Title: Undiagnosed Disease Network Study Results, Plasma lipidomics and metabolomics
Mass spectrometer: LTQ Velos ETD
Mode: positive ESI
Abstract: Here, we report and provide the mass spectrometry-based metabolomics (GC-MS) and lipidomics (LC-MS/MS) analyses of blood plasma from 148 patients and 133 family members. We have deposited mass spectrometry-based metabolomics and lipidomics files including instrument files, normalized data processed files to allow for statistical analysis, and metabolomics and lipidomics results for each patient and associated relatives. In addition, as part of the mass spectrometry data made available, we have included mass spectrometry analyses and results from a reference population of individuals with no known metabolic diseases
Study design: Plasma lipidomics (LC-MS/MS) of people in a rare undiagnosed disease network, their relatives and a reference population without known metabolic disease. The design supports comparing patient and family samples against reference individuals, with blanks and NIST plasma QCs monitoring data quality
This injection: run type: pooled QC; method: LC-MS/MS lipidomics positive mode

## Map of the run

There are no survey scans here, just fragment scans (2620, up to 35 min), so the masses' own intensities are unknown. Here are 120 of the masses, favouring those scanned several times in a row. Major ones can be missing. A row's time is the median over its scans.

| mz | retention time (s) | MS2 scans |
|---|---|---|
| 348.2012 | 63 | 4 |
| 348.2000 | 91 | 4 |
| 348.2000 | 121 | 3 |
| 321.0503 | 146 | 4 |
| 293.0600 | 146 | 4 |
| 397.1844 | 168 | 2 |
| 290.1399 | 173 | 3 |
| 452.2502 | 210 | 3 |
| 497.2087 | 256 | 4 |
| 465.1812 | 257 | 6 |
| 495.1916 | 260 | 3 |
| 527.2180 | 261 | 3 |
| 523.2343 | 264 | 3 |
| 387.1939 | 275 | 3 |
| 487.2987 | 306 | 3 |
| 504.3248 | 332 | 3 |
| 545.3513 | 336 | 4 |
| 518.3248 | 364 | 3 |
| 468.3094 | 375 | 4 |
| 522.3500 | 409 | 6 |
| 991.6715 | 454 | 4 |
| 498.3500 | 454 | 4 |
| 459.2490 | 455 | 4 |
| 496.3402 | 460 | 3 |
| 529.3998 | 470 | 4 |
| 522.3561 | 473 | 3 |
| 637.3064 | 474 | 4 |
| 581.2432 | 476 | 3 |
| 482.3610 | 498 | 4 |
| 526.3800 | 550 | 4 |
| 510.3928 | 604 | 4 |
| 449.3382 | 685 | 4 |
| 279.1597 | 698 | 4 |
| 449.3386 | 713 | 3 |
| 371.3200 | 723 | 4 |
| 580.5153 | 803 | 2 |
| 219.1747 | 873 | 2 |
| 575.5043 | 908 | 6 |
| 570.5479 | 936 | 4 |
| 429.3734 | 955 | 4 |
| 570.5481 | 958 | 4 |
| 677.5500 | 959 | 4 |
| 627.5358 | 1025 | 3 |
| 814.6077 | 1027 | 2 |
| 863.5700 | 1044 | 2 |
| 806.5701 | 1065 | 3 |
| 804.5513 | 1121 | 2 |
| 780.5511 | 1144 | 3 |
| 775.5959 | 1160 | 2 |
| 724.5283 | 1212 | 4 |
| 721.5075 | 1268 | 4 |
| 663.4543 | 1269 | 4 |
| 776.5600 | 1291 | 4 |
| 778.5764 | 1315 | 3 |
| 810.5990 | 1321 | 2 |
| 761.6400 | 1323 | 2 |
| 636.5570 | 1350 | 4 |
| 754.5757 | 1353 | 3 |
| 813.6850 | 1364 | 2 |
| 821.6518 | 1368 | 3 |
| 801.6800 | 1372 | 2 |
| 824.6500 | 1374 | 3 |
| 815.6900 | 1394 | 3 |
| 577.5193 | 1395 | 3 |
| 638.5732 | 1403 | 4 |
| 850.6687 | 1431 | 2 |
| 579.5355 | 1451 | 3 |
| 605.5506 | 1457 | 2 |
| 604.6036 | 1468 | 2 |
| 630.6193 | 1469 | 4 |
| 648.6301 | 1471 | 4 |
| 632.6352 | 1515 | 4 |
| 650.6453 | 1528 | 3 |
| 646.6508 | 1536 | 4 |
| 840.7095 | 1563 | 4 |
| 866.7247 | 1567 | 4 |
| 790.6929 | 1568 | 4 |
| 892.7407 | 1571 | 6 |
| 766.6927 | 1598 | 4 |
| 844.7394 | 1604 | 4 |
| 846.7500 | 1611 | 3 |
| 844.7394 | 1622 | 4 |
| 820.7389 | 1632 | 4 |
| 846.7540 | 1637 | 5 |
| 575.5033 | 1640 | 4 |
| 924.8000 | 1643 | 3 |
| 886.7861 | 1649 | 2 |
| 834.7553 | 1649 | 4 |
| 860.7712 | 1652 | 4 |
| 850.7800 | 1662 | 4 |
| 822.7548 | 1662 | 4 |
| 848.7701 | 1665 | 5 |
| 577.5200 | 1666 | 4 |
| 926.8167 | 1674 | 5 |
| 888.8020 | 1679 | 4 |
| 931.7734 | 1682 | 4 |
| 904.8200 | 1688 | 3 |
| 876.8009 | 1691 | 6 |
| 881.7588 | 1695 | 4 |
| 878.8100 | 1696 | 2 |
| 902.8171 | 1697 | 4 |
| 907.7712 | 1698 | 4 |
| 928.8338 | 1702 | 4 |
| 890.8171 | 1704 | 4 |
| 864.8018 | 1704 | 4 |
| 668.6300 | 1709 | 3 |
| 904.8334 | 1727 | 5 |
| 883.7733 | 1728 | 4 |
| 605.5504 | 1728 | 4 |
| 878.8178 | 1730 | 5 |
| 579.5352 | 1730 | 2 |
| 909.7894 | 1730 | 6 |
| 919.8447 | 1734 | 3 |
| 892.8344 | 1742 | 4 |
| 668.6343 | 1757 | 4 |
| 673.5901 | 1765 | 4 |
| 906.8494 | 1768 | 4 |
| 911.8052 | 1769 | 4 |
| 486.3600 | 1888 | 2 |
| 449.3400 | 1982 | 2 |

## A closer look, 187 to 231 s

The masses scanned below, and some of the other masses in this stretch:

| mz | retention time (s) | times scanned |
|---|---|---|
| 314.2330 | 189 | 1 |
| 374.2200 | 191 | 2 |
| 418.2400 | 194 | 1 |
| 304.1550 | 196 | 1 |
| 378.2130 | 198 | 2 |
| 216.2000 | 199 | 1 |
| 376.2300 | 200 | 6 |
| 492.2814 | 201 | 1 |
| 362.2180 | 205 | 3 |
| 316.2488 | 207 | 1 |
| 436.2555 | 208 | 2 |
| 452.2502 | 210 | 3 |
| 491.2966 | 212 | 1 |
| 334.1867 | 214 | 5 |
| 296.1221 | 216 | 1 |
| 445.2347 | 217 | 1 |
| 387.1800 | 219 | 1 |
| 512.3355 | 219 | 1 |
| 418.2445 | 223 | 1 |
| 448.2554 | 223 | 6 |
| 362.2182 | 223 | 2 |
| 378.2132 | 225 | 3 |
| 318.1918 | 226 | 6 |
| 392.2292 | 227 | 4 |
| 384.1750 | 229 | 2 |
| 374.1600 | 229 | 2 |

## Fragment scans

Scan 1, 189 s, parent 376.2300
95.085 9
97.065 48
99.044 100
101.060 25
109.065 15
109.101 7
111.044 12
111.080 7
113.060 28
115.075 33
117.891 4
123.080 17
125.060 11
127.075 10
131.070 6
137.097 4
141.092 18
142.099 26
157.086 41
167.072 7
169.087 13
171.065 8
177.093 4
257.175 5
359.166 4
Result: Tentative formulas, best first: C16H35NNaO7+ 0.79. If right, neutral C16H35NO7, [M+Na]+. Assuming C16H35NNaO7+: peaks explained: 257.175 C14H25O4+, 171.065 C8H11O4+, 169.087 C9H13O3+, 157.086 C8H13O3+, 141.092 C8H13O2+, 137.097 C9H13O+, 131.070 C6H11O3+, 127.075 C7H11O2+, 125.060 C7H9O2+, 123.080 C8H11O+, 115.075 C6H11O2+, 113.060 C6H9O2+, 111.080 C7H11O+, 111.044 C6H7O2+, 109.101 C8H13+, 109.065 C7H9O+, 101.060 C5H9O2+, 99.044 C5H7O2+, 97.065 C6H9O+, 95.085 C7H11+.

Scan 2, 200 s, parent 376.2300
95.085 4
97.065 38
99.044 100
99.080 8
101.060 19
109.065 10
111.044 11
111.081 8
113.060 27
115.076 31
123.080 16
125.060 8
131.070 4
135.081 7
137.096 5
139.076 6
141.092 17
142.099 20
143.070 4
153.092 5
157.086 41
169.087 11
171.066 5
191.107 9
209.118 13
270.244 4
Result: Tentative formulas, best first: C16H35NNaO7+ 0.73. If right, neutral C16H35NO7, [M+Na]+. Assuming C16H35NNaO7+: assigned ions: 191.107 C12H15O2+, 171.066 C8H11O4+, 169.087 C9H13O3+, 157.086 C8H13O3+, 153.092 C9H13O2+, 143.070 C7H11O3+, 141.092 C8H13O2+, 139.076 C8H11O2+, 137.096 C9H13O+, 135.081 C9H11O+, 131.070 C6H11O3+, 125.060 C7H9O2+, 123.080 C8H11O+, 115.076 C6H11O2+, 113.060 C6H9O2+, 111.081 C7H11O+, 111.044 C6H7O2+, 109.065 C7H9O+, 101.060 C5H9O2+, 99.080 C6H11O+, 99.044 C5H7O2+, 97.065 C6H9O+, 95.085 C7H11+.

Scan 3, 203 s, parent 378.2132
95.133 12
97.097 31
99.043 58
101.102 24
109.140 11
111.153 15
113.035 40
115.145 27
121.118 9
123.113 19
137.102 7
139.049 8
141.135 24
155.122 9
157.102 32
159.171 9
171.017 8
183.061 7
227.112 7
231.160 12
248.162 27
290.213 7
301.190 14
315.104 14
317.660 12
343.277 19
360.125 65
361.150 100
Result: Fragments with one fitting formula: 157.102 C12H13+, 113.035 C4H5N2O2+.

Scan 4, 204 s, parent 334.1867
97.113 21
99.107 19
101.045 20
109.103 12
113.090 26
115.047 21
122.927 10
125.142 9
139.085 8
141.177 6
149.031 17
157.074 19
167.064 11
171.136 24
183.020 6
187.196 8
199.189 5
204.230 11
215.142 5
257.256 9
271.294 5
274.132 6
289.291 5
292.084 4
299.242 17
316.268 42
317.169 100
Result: Ion formula C15H28NO7+; adduct and structure open. A better scan would help confirm this. Some main peaks are unassigned, so the spectrum may be mixed.

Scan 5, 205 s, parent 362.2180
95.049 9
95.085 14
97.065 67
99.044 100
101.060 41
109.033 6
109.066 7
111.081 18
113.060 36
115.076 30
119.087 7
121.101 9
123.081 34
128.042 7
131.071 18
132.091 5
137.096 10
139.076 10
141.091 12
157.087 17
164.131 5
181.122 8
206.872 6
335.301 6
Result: C17H32NO7+; most likely C17H28O7 as [M+NH4]+. No structure assigned.
Annotated peaks: 181.122: C11H17O2+; 157.087: C8H13O3+; 141.091: C8H13O2+; 139.076: C8H11O2+; 137.096: C9H13O+; 131.071: C6H11O3+; 123.081: C8H11O+; 121.101: C9H13+; 115.076: C6H11O2+; 113.060: C6H9O2+; 111.081: C7H11O+; 109.066: C7H9O+; 101.060: C5H9O2+; 99.044: C5H7O2+; 97.065: C6H9O+; 95.085: C7H11+; 95.049: C6H7O+

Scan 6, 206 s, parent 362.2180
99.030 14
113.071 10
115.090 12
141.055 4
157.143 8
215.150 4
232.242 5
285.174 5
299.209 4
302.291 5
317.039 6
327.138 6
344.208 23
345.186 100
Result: Ion formula C17H32NO7+; adduct and structure open. A better scan would help confirm this. Some main peaks are unassigned, so the spectrum may be mixed.

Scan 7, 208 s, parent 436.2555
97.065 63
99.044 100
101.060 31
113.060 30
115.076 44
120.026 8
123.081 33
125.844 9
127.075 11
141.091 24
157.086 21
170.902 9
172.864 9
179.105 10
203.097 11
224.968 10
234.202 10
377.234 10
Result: Ion formula probably C20H38NO9+. A better scan would help confirm this.
Annotated peaks: 157.086: C8H13O3+; 141.091: C8H13O2+; 127.075: C7H11O2+; 123.081: C8H11O+; 115.076: C6H11O2+; 113.060: C6H9O2+; 101.060: C5H9O2+; 99.044: C5H7O2+; 97.065: C6H9O+

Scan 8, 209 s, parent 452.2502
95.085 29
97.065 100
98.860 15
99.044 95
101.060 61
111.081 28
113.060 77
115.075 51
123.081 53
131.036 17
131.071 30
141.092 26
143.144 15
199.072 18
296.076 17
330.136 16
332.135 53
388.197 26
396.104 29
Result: Fragments with one fitting formula: 143.144 C9H19O+, 141.092 C8H13O2+, 123.081 C8H11O+, 113.060 C6H9O2+, 111.081 C7H11O+, 101.060 C5H9O2+, 99.044 C5H7O2+, 95.085 C7H11+.

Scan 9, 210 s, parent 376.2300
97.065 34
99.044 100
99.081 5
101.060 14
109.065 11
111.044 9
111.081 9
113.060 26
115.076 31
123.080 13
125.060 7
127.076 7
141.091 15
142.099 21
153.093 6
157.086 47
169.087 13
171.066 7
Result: Tentative formulas, best first: C16H35NNaO7+ 0.81. If right, neutral C16H35NO7, [M+Na]+. Assuming C16H35NNaO7+: assigned product ions: 171.066 C8H11O4+, 169.087 C9H13O3+, 157.086 C8H13O3+, 141.091 C8H13O2+, 127.076 C7H11O2+, 125.060 C7H9O2+, 123.080 C8H11O+, 115.076 C6H11O2+, 113.060 C6H9O2+, 111.081 C7H11O+, 111.044 C6H7O2+, 109.065 C7H9O+, 101.060 C5H9O2+, 99.081 C6H11O+, 99.044 C5H7O2+, 97.065 C6H9O+.

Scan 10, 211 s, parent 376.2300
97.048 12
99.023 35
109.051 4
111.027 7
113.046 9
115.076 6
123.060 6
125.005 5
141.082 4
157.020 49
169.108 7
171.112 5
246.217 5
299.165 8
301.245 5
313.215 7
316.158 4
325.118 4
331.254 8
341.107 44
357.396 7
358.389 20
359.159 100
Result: Fragments with one fitting formula: 169.108 C7H13N4O+, 115.076 C6H11O2+.

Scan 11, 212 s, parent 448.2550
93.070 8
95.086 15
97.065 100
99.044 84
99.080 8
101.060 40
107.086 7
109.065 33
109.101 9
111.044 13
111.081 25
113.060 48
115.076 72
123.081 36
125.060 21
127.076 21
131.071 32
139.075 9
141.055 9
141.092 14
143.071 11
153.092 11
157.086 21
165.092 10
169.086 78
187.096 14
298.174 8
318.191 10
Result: Ion formula probably C21H38NO9+.
Annotated peaks: 318.191: C15H28NO6+; 187.096: C9H15O4+; 169.086: C9H13O3+; 165.092: C10H13O2+; 157.086: C8H13O3+; 153.092: C9H13O2+; 143.071: C7H11O3+; 141.092: C8H13O2+; 141.055: C7H9O3+; 139.075: C8H11O2+; 131.071: C6H11O3+; 127.076: C7H11O2+; 125.060: C7H9O2+; 123.081: C8H11O+; 115.076: C6H11O2+; 113.060: C6H9O2+; 111.081: C7H11O+; 111.044: C6H7O2+; 109.101: C8H13+; 109.065: C7H9O+; 107.086: C8H11+; 101.060: C5H9O2+; 99.080: C6H11O+; 99.044: C5H7O2+; 97.065: C6H9O+; 95.086: C7H11+; 93.070: C7H9+

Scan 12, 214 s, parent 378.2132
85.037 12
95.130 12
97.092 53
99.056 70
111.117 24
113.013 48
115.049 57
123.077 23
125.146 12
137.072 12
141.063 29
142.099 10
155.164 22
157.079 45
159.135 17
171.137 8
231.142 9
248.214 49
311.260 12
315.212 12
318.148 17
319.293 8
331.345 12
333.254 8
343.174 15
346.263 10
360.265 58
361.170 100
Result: Fragments with one fitting formula: 137.072 C7H9N2O+, 111.117 C8H15+.

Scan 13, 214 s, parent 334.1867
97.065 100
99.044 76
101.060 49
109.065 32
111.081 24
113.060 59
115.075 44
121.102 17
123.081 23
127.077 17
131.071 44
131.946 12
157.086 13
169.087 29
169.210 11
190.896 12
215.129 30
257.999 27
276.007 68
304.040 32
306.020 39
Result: C15H28NO7+; most likely C15H24O7 as [M+NH4]+. No structure assigned. A better scan would help confirm this.
Annotated peaks: 215.129: C11H19O4+; 169.087: C9H13O3+; 157.086: C8H13O3+; 131.071: C6H11O3+; 123.081: C8H11O+; 121.102: C9H13+; 115.075: C6H11O2+; 113.060: C6H9O2+; 111.081: C7H11O+; 109.065: C7H9O+; 101.060: C5H9O2+; 99.044: C5H7O2+; 97.065: C6H9O+

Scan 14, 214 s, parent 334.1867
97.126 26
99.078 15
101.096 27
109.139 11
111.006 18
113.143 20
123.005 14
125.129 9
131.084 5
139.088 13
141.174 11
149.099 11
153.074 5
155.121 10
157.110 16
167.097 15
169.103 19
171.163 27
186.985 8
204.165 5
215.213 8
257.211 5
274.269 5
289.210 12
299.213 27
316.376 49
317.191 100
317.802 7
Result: Ion formula C15H28NO7+; adduct and structure open. A better scan would help confirm this. Some main peaks are unassigned, so the spectrum may be mixed.

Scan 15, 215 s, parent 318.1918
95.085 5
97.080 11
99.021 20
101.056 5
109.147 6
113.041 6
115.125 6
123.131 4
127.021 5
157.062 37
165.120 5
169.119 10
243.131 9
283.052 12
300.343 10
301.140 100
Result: Ion formula C15H28NO6+; adduct and structure open. A better scan would help confirm this. Some main peaks are unassigned, so the spectrum may be mixed.

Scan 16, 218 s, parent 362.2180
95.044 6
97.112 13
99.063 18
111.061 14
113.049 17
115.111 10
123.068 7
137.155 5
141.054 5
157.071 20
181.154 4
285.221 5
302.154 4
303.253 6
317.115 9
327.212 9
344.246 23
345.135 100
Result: Ion formula C17H32NO7+; adduct and structure open. A better scan would help confirm this. Some main peaks are unassigned, so the spectrum may be mixed.

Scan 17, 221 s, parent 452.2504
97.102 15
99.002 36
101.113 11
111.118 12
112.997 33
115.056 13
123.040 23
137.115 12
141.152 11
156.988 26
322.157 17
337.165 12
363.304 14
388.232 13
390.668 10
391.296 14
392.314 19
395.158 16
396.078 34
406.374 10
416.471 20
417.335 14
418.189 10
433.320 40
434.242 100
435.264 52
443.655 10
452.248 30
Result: Neutral losses: H2O to 434.242. Fragments with one fitting formula: 97.102 C7H13+.

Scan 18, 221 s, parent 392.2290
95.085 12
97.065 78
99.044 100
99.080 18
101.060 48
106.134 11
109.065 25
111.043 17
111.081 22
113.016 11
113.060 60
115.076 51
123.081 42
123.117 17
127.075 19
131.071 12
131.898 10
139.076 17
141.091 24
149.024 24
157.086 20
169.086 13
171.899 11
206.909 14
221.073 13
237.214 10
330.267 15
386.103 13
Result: Ion formula probably C18H34NO8+.
Annotated peaks: 169.086: C9H13O3+; 157.086: C8H13O3+; 149.024: C8H5O3+; 141.091: C8H13O2+; 139.076: C8H11O2+; 131.071: C6H11O3+; 127.075: C7H11O2+; 123.117: C9H15+; 123.081: C8H11O+; 115.076: C6H11O2+; 113.060: C6H9O2+; 111.081: C7H11O+; 111.043: C6H7O2+; 109.065: C7H9O+; 101.060: C5H9O2+; 99.080: C6H11O+; 99.044: C5H7O2+; 97.065: C6H9O+; 95.085: C7H11+

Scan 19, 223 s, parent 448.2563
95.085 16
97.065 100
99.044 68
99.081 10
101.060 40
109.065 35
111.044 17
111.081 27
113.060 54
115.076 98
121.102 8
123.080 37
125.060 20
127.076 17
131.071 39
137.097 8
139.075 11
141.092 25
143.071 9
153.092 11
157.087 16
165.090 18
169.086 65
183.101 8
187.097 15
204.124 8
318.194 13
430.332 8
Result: Ion formula probably C21H38NO9+.
Annotated peaks: 204.124: C9H18NO4+; 187.097: C9H15O4+; 183.101: C10H15O3+; 169.086: C9H13O3+; 165.090: C10H13O2+; 157.087: C8H13O3+; 153.092: C9H13O2+; 143.071: C7H11O3+; 141.092: C8H13O2+; 139.075: C8H11O2+; 137.097: C9H13O+; 131.071: C6H11O3+; 127.076: C7H11O2+; 125.060: C7H9O2+; 123.080: C8H11O+; 121.102: C9H13+; 115.076: C6H11O2+; 113.060: C6H9O2+; 111.081: C7H11O+; 111.044: C6H7O2+; 109.065: C7H9O+; 101.060: C5H9O2+; 99.081: C6H11O+; 99.044: C5H7O2+; 97.065: C6H9O+; 95.085: C7H11+

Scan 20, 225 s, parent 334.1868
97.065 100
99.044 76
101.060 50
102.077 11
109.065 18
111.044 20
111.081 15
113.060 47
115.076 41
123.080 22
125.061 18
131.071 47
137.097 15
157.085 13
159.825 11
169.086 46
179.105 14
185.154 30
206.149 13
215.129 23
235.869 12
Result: C15H28NO7+; most likely C15H24O7 as [M+NH4]+. No structure assigned. A better scan would help confirm this.
Annotated peaks: 215.129: C11H19O4+; 185.154: C11H21O2+; 169.086: C9H13O3+; 157.085: C8H13O3+; 137.097: C9H13O+; 131.071: C6H11O3+; 125.061: C7H9O2+; 123.080: C8H11O+; 115.076: C6H11O2+; 113.060: C6H9O2+; 111.081: C7H11O+; 111.044: C6H7O2+; 109.065: C7H9O+; 101.060: C5H9O2+; 99.044: C5H7O2+; 97.065: C6H9O+

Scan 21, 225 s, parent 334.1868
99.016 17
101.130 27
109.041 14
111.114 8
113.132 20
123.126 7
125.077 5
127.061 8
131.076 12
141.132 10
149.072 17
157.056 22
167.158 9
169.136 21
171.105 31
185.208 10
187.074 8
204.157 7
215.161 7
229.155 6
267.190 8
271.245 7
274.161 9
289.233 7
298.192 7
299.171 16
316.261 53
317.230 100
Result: Ion formula C15H28NO7+; adduct and structure open. A better scan would help confirm this. Some main peaks are unassigned, so the spectrum may be mixed.

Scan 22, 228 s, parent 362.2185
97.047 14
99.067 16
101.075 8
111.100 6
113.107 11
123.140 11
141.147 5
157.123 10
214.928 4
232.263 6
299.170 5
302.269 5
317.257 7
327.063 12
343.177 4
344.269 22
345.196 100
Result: Ion formula probably C17H32NO7+. A better scan would help confirm this.

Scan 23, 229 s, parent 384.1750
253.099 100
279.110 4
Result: Ion formula probably C21H26N3O2S+. A better scan would help confirm this.

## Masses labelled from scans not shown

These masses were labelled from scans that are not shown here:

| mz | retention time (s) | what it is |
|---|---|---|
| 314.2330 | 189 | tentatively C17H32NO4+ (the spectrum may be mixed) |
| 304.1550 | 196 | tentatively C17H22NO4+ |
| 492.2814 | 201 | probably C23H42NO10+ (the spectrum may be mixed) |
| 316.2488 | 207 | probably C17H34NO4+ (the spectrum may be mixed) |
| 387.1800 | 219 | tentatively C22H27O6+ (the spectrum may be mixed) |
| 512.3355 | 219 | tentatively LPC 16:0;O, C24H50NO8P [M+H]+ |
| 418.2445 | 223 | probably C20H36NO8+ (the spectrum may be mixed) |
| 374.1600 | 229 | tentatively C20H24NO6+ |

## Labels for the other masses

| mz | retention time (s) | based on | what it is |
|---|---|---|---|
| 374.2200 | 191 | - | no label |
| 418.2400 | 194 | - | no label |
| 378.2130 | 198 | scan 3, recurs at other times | no label (perhaps background, or a peak's tail) |
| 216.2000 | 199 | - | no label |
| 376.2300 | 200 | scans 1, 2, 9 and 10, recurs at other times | no label (perhaps background, or a peak's tail) |
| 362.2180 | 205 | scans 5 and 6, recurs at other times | probably C17H28O7 [M+NH4]+ (perhaps background, or a peak's tail) |
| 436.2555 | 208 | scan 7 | tentatively C20H38NO9+ |
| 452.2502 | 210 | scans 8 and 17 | no label |
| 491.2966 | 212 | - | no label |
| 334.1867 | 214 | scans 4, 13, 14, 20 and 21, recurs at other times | probably C15H24O7 [M+NH4]+ (perhaps background, or a peak's tail) |
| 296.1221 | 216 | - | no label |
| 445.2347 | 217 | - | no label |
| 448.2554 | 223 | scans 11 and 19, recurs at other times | tentatively C21H38NO9+ (perhaps background, or a peak's tail) |
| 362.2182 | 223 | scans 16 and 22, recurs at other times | probably C17H32NO7+ (the spectrum may be mixed) (perhaps background, or a peak's tail) |
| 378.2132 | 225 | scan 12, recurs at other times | no label (perhaps background, or a peak's tail) |
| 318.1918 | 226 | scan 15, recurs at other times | probably C15H28NO6+ (the spectrum may be mixed) (perhaps background, or a peak's tail) |
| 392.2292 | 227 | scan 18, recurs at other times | tentatively C18H34NO8+ (perhaps background, or a peak's tail) |
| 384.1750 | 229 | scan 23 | tentatively C21H26N3O2S+ |